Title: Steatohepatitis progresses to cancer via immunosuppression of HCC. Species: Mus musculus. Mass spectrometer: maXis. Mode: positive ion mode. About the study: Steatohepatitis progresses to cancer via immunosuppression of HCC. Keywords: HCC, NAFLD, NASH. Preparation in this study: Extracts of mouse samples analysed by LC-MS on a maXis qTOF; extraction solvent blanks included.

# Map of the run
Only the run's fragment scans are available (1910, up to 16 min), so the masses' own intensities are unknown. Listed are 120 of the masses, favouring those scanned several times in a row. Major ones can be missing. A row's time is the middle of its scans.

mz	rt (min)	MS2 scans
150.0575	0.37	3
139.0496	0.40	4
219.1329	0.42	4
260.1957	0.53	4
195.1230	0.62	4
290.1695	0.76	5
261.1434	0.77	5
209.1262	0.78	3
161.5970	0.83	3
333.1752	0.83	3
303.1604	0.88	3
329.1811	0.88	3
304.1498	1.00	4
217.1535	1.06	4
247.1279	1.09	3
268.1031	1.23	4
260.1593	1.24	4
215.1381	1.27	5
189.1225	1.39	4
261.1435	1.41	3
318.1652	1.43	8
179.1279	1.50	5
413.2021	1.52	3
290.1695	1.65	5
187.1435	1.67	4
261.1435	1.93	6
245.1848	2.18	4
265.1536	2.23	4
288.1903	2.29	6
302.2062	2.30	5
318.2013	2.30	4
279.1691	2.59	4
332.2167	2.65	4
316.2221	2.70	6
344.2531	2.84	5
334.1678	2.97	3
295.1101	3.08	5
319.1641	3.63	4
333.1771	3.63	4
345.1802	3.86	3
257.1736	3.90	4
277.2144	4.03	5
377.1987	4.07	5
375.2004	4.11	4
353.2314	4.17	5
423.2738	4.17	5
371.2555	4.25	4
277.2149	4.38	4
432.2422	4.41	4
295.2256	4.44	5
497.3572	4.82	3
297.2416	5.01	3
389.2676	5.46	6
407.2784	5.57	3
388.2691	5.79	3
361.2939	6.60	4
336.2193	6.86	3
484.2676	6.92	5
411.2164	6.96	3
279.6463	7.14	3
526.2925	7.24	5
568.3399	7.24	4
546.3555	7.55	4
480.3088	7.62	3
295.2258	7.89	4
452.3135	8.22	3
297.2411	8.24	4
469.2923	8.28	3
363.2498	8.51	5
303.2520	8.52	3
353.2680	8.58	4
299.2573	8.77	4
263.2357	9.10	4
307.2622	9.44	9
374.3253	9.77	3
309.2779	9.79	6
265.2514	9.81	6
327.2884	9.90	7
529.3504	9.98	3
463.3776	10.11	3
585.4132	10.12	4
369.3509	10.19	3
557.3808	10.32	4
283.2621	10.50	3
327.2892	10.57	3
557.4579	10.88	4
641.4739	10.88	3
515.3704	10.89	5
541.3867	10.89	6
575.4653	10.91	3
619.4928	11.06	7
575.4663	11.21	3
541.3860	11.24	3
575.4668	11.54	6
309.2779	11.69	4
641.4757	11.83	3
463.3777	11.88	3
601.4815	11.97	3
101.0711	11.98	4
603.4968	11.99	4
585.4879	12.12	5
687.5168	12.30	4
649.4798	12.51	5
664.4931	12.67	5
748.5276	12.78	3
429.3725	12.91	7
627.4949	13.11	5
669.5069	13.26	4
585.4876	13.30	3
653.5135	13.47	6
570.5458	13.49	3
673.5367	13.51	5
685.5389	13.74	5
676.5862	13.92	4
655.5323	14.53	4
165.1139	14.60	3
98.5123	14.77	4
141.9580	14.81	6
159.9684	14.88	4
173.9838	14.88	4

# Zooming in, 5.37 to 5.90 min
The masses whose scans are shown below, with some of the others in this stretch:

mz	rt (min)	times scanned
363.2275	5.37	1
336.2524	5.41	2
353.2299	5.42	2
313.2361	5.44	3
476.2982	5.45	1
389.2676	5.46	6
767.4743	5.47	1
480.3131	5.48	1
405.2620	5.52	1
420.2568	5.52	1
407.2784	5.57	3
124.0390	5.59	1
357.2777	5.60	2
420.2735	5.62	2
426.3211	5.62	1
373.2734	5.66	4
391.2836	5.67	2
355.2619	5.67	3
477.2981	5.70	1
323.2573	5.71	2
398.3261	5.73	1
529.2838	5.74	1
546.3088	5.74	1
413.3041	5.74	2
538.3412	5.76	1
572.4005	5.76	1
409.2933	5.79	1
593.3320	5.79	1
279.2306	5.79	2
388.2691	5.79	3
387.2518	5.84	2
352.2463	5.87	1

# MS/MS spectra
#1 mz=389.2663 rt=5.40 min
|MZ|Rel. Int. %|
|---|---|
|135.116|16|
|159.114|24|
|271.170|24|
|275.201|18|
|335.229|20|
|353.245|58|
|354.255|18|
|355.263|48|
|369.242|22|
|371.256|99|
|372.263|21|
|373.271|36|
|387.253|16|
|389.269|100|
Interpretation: The ion is C24H37O4+. Estimated probability 1.00. Class: Steroids and steroid derivatives.
Peaks:
  135.116 = C10H15+
  271.170 = C18H23O2+
  275.201 = C18H27O2+
  353.245 = C24H33O2+ (loss of 2 H2O)
  354.255 = C24H34O2+•
  371.256 = C24H35O3+ (loss of H2O)
  372.263 = C24H36O3+•
  389.269 = C24H37O4+ (precursor)
Ranked candidates:
  0.26 3,12-Diketocholanic acid, CC(CCC(=O)O)C1CCC2C3CCC4CC(=O)CCC4(C)C3CC(=O)C12C as [M+H]+
  0.08 CC(CCC(=O)OO)C1CCC2C3C(O)CC4CC(O)CCC4(C)C3CC(O)C12C as [M+H-2H2O]+
  0.06 3,6-Diketocholanic acid, CC(CCC(=O)O)C1CCC2C3CC(=O)C4CC(=O)CCC4(C)C3CCC12C as [M+H]+
  0.03 3,11-Dioxo-5beta-cholan-24-oic Acid, CC(CCC(=O)O)C1CCC2C3CCC4CC(=O)CCC4(C)C3C(=O)CC12C as [M+H]+
  0.57 not listed

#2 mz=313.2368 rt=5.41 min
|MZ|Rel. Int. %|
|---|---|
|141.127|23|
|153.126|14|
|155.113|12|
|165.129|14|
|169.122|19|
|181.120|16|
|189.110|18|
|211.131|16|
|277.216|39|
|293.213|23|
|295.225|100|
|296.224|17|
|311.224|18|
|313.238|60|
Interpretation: The ion is C18H33O4+. Estimated probability 0.99.
Peaks:
  141.127 = C9H17O+
  153.126 = C10H17O+
  169.122 = C10H17O2+
  211.131 = C12H19O3+
  277.216 = C18H29O2+ (loss of 2 H2O)
  295.225 = C18H31O3+ (loss of H2O)
  313.238 = C18H33O4+ (precursor)

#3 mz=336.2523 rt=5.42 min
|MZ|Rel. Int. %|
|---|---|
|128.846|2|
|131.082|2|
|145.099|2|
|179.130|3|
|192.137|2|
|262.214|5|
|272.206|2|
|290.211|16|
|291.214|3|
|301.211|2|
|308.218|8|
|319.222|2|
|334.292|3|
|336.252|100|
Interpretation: Likely formula C20H33NO3 ([M+H]+, ion C20H34NO3+).

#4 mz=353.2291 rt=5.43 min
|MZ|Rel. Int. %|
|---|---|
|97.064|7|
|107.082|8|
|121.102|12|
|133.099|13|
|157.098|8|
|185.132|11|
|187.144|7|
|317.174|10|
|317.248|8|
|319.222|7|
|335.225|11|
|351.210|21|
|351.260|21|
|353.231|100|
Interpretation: Best ion formula, uncertain: C20H33O5+. This scan alone may not settle the call.

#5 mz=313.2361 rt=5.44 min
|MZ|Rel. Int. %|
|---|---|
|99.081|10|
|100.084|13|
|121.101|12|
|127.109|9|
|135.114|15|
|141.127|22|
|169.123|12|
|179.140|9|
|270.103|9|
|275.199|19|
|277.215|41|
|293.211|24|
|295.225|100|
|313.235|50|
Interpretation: The ion is C18H33O4+. Estimated probability 0.98.
Peaks:
  99.081 = C6H11O+
  121.101 = C9H13+
  141.127 = C9H17O+
  169.123 = C10H17O2+
  277.215 = C18H29O2+ (loss of 2 H2O)
  295.225 = C18H31O3+ (loss of H2O)
  313.235 = C18H33O4+ (precursor)
Ranked candidates for C18H32O4 [M+H]+:
  0.05 9,10-Dioxo-octadecanoic acid, CCCCCCCCC(=O)C(=O)CCCCCCCC(=O)O
  0.95 not listed

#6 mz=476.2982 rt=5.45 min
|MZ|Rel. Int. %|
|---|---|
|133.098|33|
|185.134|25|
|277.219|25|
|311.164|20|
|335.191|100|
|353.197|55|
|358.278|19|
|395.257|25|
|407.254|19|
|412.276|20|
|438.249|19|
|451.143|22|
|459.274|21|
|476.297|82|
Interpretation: Neutral losses: NH3 to 459.274.

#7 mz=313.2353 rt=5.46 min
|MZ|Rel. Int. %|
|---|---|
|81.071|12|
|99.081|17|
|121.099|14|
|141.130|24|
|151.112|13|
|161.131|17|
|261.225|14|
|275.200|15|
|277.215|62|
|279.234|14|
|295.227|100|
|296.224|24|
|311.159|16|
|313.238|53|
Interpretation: Likely formula C18H32O4 ([M+H]+, ion C18H33O4+). Estimated probability 0.71.
Peaks:
  99.081 = C6H11O+
  151.112 = C10H15O+
  161.131 = C12H17+
  277.215 = C18H29O2+ (loss of 2 H2O)
  295.227 = C18H31O3+ (loss of H2O)
  313.238 = C18H33O4+ (precursor)

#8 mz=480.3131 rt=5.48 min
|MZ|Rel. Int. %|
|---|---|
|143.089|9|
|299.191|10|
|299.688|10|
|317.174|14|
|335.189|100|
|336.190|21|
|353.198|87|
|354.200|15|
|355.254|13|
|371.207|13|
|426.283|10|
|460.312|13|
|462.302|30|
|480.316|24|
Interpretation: Best ion formula, uncertain: C27H46NO4S+. This scan alone may not settle the call. Estimated probability 0.81.
Peaks:
  143.089 = C8H15S+
  317.174 = C19H25O4+
  335.189 = C19H29NO2S+•
  426.283 = C27H40NOS+ (loss of 3 H2O)
  462.302 = C27H44NO3S+ (loss of H2O)
  480.316 = C27H46NO4S+ (precursor)
Ranked candidates for C27H45NO4S [M+H]+:
  0.14 CSCCNC(=O)CCC(C)C1CCC2C3C(=O)CC4CC(O)CCC4(C)C3CC(O)C12C
  0.86 not listed

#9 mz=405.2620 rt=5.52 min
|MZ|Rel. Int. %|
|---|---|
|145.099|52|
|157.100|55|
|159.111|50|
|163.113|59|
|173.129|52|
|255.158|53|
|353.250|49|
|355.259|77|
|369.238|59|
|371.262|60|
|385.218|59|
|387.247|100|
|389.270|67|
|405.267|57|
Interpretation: Not annotated.

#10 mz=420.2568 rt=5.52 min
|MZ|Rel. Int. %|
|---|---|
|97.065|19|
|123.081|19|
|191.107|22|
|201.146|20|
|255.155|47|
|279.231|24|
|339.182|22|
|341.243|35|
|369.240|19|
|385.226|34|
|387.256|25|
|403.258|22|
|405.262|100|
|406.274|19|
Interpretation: By mass alone: 123.081 C8H11O+, 97.065 C6H9O+.

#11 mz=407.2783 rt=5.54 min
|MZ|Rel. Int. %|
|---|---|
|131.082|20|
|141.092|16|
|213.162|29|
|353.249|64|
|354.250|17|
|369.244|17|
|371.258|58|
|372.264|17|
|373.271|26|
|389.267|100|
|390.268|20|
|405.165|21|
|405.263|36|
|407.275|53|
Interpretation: The ion is C24H39O5+. Estimated probability 0.99.
Peaks:
  213.162 = C16H21+
  353.249 = C24H33O2+ (loss of 3 H2O)
  371.258 = C24H35O3+ (loss of 2 H2O)
  389.267 = C24H37O4+ (loss of H2O)
  407.275 = C24H39O5+ (precursor)

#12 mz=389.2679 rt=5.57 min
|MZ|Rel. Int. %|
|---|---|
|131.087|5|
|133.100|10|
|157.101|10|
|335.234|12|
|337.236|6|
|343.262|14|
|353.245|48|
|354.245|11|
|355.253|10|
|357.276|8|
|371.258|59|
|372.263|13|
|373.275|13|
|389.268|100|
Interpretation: The ion is C24H37O4+. Possibly formed in the source. Estimated probability 1.00.
Peaks:
  133.100 = C10H13+
  157.101 = C12H13+
  335.234 = C24H31O+ (loss of 3 H2O)
  337.236 = C20H33O4+ (loss of C4H4)
  343.262 = C23H35O2+ (loss of CH2O2)
  353.245 = C24H33O2+ (loss of 2 H2O)
  371.258 = C24H35O3+ (loss of H2O)
  389.268 = C24H37O4+ (precursor)

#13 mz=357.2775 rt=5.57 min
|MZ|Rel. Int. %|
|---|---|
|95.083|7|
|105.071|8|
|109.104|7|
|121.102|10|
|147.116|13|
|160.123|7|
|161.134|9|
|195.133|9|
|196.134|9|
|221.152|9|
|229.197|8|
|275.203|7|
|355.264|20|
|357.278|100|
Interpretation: The ion is C24H37O2+.

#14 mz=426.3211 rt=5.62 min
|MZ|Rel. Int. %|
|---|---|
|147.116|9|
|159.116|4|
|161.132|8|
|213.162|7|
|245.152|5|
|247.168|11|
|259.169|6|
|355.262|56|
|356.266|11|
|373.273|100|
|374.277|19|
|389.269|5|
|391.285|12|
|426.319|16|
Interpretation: Tentative: cholic acid (C24H40O5, [M+NH4]+), CC(CCC(=O)O)C1CCC2C3C(O)CC4CC(O)CCC4(C)C3CC(O)C12C, or a close isomer.
Peaks:
  147.116 = C11H15+
  159.116 = C12H15+
  161.132 = C12H17+
  213.162 = C16H21+
  355.262 = C24H35O2+
  373.273 = C24H37O3+ (loss of 2 H2O + NH3)
  391.285 = C24H39O4+ (loss of H2O + NH3)
  426.319 = C24H44NO5+ (precursor)

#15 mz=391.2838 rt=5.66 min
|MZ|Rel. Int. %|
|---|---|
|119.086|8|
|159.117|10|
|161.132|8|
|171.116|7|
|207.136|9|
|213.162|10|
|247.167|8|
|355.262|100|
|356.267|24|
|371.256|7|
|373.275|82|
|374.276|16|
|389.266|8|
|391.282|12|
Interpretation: The ion is C24H39O4+. Estimated probability 1.00. Class: Steroids and steroid derivatives.
Peaks:
  119.086 = C9H11+
  159.117 = C12H15+
  161.132 = C12H17+
  171.116 = C13H15+
  213.162 = C16H21+
  355.262 = C24H35O2+ (loss of 2 H2O)
  373.275 = C24H37O3+ (loss of H2O)
  391.282 = C24H39O4+ (precursor)

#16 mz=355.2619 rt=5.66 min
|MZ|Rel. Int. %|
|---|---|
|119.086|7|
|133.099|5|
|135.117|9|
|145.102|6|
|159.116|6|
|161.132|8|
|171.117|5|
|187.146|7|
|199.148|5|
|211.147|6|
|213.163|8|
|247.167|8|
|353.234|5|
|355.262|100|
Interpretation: The ion is C24H35O2+. Estimated probability 1.00. Class: Steroids and steroid derivatives. Possibly formed in the source.
Peaks:
  119.086 = C9H11+
  135.117 = C10H15+
  145.102 = C11H13+
  159.116 = C12H15+
  161.132 = C12H17+
  171.117 = C13H15+
  187.146 = C14H19+
  199.148 = C15H19+
  211.147 = C16H19+
  213.163 = C16H21+
  247.167 = C16H23O2+
  355.262 = C24H35O2+ (precursor)

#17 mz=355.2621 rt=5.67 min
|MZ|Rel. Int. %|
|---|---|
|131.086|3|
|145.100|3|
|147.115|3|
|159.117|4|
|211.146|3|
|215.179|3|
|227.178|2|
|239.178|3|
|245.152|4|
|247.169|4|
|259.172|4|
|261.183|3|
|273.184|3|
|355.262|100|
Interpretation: The ion is C24H35O2+. Possibly formed in the source. Estimated probability 1.00.
Peaks:
  131.086 = C10H11+
  145.100 = C11H13+
  159.117 = C12H15+
  211.146 = C16H19+
  215.179 = C16H23+
  227.178 = C17H23+
  239.178 = C18H23+
  245.152 = C16H21O2+
  247.169 = C16H23O2+
  261.183 = C17H25O2+ (loss of C7H10)
  273.184 = C18H25O2+ (loss of C6H10)
  355.262 = C24H35O2+ (precursor)

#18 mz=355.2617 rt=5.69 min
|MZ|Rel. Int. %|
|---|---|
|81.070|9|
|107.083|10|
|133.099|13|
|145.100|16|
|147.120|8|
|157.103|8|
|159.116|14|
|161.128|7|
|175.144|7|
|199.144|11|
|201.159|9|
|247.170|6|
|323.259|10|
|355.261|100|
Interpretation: The ion is C24H35O2+. Possibly formed in the source.

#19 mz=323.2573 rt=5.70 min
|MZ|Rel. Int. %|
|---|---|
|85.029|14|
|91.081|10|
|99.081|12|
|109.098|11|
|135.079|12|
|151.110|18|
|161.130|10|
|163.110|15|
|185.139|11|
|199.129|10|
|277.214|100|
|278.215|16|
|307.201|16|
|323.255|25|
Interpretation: Likely formula C20H34O3 ([M+H]+, ion C20H35O3+). Estimated probability 0.73.
Peaks:
  85.029 = C4H5O2+
  99.081 = C6H11O+
  163.110 = C11H15O+
  277.214 = C18H29O2+ (loss of C2H6O)
  323.255 = C20H35O3+ (precursor)

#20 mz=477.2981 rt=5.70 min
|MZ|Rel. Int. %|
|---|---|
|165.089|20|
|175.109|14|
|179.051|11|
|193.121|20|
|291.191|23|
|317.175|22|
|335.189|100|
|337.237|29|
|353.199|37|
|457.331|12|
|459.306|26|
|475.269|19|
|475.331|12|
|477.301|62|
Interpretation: Not annotated.

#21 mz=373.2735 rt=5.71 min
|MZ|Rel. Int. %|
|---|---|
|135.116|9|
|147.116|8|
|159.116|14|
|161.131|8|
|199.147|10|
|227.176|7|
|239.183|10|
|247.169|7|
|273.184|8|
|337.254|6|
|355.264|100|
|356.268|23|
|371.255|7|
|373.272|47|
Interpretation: The ion is C24H37O3+. Estimated probability 1.00.
Peaks:
  135.116 = C10H15+
  147.116 = C11H15+
  159.116 = C12H15+
  199.147 = C15H19+
  247.169 = C16H23O2+
  273.184 = C18H25O2+
  355.264 = C24H35O2+ (loss of H2O)
  373.272 = C24H37O3+ (precursor)

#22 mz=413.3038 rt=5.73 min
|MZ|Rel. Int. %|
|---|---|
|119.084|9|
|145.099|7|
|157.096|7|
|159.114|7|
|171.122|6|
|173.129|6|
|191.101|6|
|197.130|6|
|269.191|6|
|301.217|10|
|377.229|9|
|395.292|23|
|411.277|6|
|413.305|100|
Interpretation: The ion is C27H41O3+.

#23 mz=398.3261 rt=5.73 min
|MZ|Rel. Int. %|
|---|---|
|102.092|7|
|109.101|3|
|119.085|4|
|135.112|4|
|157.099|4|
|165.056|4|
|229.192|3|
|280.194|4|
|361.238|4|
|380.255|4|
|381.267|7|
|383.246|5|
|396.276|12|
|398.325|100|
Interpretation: By mass alone: 135.112 C5H15N2O2+, 109.101 C8H13+, 102.092 C5H12NO+.

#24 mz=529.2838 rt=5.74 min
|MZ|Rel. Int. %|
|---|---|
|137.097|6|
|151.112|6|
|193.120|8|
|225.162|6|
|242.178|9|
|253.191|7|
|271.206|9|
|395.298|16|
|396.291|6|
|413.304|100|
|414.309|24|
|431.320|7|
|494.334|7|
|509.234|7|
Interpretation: Best ion formula, uncertain: C27H45O8S+. Estimated probability 0.77.
Peaks:
  151.112 = C10H15O+
  193.120 = C12H17O2+
  225.162 = C17H21+
  271.206 = C19H27O+
  413.304 = C24H45O3S+

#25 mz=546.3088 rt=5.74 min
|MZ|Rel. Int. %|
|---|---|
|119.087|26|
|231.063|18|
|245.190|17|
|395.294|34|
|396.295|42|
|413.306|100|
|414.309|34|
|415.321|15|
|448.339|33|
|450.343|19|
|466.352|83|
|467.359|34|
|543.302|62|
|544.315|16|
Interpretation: Best ion formula, uncertain: C27H48NO8S+. Estimated probability 0.59.
Peaks:
  245.190 = C17H25O+
  395.294 = C24H43O2S+
  396.295 = C19H42NO7+
  413.306 = C24H45O3S+
  415.321 = C24H47O3S+
  448.339 = C27H46NO4+ (loss of H2O4S)
  466.352 = C27H48NO5+ (loss of SO3)

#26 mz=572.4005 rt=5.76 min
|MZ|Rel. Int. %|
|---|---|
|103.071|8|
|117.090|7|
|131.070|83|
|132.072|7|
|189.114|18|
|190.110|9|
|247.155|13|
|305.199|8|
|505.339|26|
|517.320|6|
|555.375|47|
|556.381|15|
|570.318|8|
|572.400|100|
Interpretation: Best ion formula, uncertain: C27H58NO11+. This scan alone may not settle the call. Estimated probability 0.68.
Peaks:
  117.090 = C6H13O2+
  131.070 = C6H11O3+
  189.114 = C12H15NO+•
  247.155 = C15H21NO2+•
  305.199 = C18H27NO3+•
  505.339 = C26H49O9+
  555.375 = C27H55O11+ (loss of NH3)
  572.400 = C27H58NO11+ (precursor)

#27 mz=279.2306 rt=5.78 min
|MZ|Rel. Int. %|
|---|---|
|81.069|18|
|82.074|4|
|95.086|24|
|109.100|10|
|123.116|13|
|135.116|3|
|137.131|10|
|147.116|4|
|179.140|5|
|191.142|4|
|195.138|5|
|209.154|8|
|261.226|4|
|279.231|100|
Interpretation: The ion is C18H31O2+. Estimated probability 1.00.
Peaks:
  81.069 = C6H9+
  95.086 = C7H11+
  109.100 = C8H13+
  123.116 = C9H15+
  135.116 = C10H15+
  137.131 = C10H17+
  147.116 = C11H15+
  191.142 = C13H19O+ (loss of C5H12O)
  195.138 = C12H19O2+ (loss of C6H12)
  209.154 = C13H21O2+ (loss of C5H10)
  279.231 = C18H31O2+ (precursor)

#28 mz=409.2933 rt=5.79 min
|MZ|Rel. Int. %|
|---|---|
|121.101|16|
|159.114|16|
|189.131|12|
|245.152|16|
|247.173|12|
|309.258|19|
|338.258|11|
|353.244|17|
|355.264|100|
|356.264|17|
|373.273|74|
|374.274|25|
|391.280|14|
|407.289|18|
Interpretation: The ion is C24H41O5+. Estimated probability 1.00. Class: Steroids and steroid derivatives.
Peaks:
  121.101 = C9H13+
  309.258 = C23H33+
  338.258 = C24H34O+•
  355.264 = C24H35O2+ (loss of 3 H2O)
  373.273 = C24H37O3+ (loss of 2 H2O)
Ranked candidates for C24H40O5 [M+H]+:
  0.07 cholic acid, CC(CCC(=O)O)C1CCC2C3C(O)CC4CC(O)CCC4(C)C3CC(O)C12C
  0.04 Muricholic acid, CC(CCC(=O)O)C1CCC2C3C(O)C(O)C4CC(O)CCC4(C)C3CCC12C
  0.89 not listed

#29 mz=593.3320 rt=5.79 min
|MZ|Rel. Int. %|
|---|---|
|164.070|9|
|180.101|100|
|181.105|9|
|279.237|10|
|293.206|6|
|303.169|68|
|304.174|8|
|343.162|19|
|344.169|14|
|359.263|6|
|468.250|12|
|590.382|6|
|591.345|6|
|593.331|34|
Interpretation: Likely formula C33H44N4O6 ([M+H]+, ion C33H45N4O6+). Estimated probability 0.93.
Peaks:
  164.070 = C9H10NO2+
  180.101 = C10H14NO2+
  279.237 = C12H31N4O3+
  293.206 = C13H29N2O5+
  303.169 = C17H23N2O3+
  344.169 = C14H24N4O6+•
  359.263 = C17H35N4O4+
  593.331 = C33H45N4O6+ (precursor)
Ranked candidates for C33H44N4O6 [M+H]+:
  0.47 Urobilinogen, CCC1=C(C)C(Cc2[nH]c(Cc3[nH]c(CC4NC(=O)C(C)=C4CC)c(C)c3CCC(=O)O)c(CCC(=O)O)c2C)NC1=O
  0.14 CCC1=C(C)C(Cc2[nH]c(Cc3[nH]c(CC4NC(=O)C(CC)=C4C)c(C)c3CCC(=O)O)c(CCC(=O)O)c2C)NC1=O
  0.39 not listed

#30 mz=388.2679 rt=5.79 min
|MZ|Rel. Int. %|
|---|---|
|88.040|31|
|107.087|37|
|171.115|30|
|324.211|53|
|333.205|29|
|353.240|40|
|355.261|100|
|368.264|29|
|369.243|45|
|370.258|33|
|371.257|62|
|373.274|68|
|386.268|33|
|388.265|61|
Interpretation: Neutral losses: H2O to 370.258, HF to 368.264. By mass alone: 88.040 C3H6NO2+.

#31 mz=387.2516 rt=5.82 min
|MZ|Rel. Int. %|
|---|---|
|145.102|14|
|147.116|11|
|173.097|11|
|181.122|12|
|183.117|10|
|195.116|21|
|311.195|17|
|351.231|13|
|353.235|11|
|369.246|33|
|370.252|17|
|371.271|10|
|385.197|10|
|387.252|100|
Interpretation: Likely formula C24H34O4 ([M+H]+, ion C24H35O4+).

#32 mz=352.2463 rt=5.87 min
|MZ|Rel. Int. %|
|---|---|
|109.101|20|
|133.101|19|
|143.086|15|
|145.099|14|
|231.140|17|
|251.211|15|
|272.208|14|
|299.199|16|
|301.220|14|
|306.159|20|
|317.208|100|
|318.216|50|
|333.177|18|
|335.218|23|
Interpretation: Best ion formula, uncertain: C20H34NO4+.

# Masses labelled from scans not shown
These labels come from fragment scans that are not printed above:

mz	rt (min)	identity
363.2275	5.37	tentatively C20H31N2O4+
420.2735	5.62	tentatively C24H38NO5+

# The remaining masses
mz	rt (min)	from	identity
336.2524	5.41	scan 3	probably C20H33NO3 [M+H]+
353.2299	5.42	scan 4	tentatively C20H33O5+
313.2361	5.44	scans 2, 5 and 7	probably C18H32O4 [M+H]+
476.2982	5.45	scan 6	not assigned
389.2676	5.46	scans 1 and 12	C24H37O4+
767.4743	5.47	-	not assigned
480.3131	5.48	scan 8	tentatively C27H46NO4S+
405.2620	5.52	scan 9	not assigned
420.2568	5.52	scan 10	not assigned
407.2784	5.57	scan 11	C24H39O5+
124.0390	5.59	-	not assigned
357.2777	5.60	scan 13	probably C24H37O2+
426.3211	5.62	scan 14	tentatively cholic acid or an isomer, C24H40O5 [M+NH4]+
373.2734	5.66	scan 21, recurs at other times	C24H37O3+ (perhaps background, or a peak's tail)
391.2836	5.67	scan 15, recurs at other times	C24H39O4+ (perhaps background, or a peak's tail)
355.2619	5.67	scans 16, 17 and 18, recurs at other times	C24H35O2+ (perhaps background, or a peak's tail)
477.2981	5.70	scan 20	not assigned
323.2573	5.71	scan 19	probably C20H34O3 [M+H]+
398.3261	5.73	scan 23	not assigned
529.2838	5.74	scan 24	tentatively C27H45O8S+
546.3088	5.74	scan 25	tentatively C27H48NO8S+
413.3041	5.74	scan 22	probably C27H41O3+
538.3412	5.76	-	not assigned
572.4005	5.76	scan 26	tentatively C27H58NO11+
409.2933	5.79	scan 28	C24H41O5+
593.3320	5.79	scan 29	probably C33H44N4O6 [M+H]+
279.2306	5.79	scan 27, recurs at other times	C18H31O2+ (perhaps background, or a peak's tail)
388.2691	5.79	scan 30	not assigned
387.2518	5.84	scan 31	probably C24H34O4 [M+H]+
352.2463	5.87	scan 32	tentatively C20H34NO4+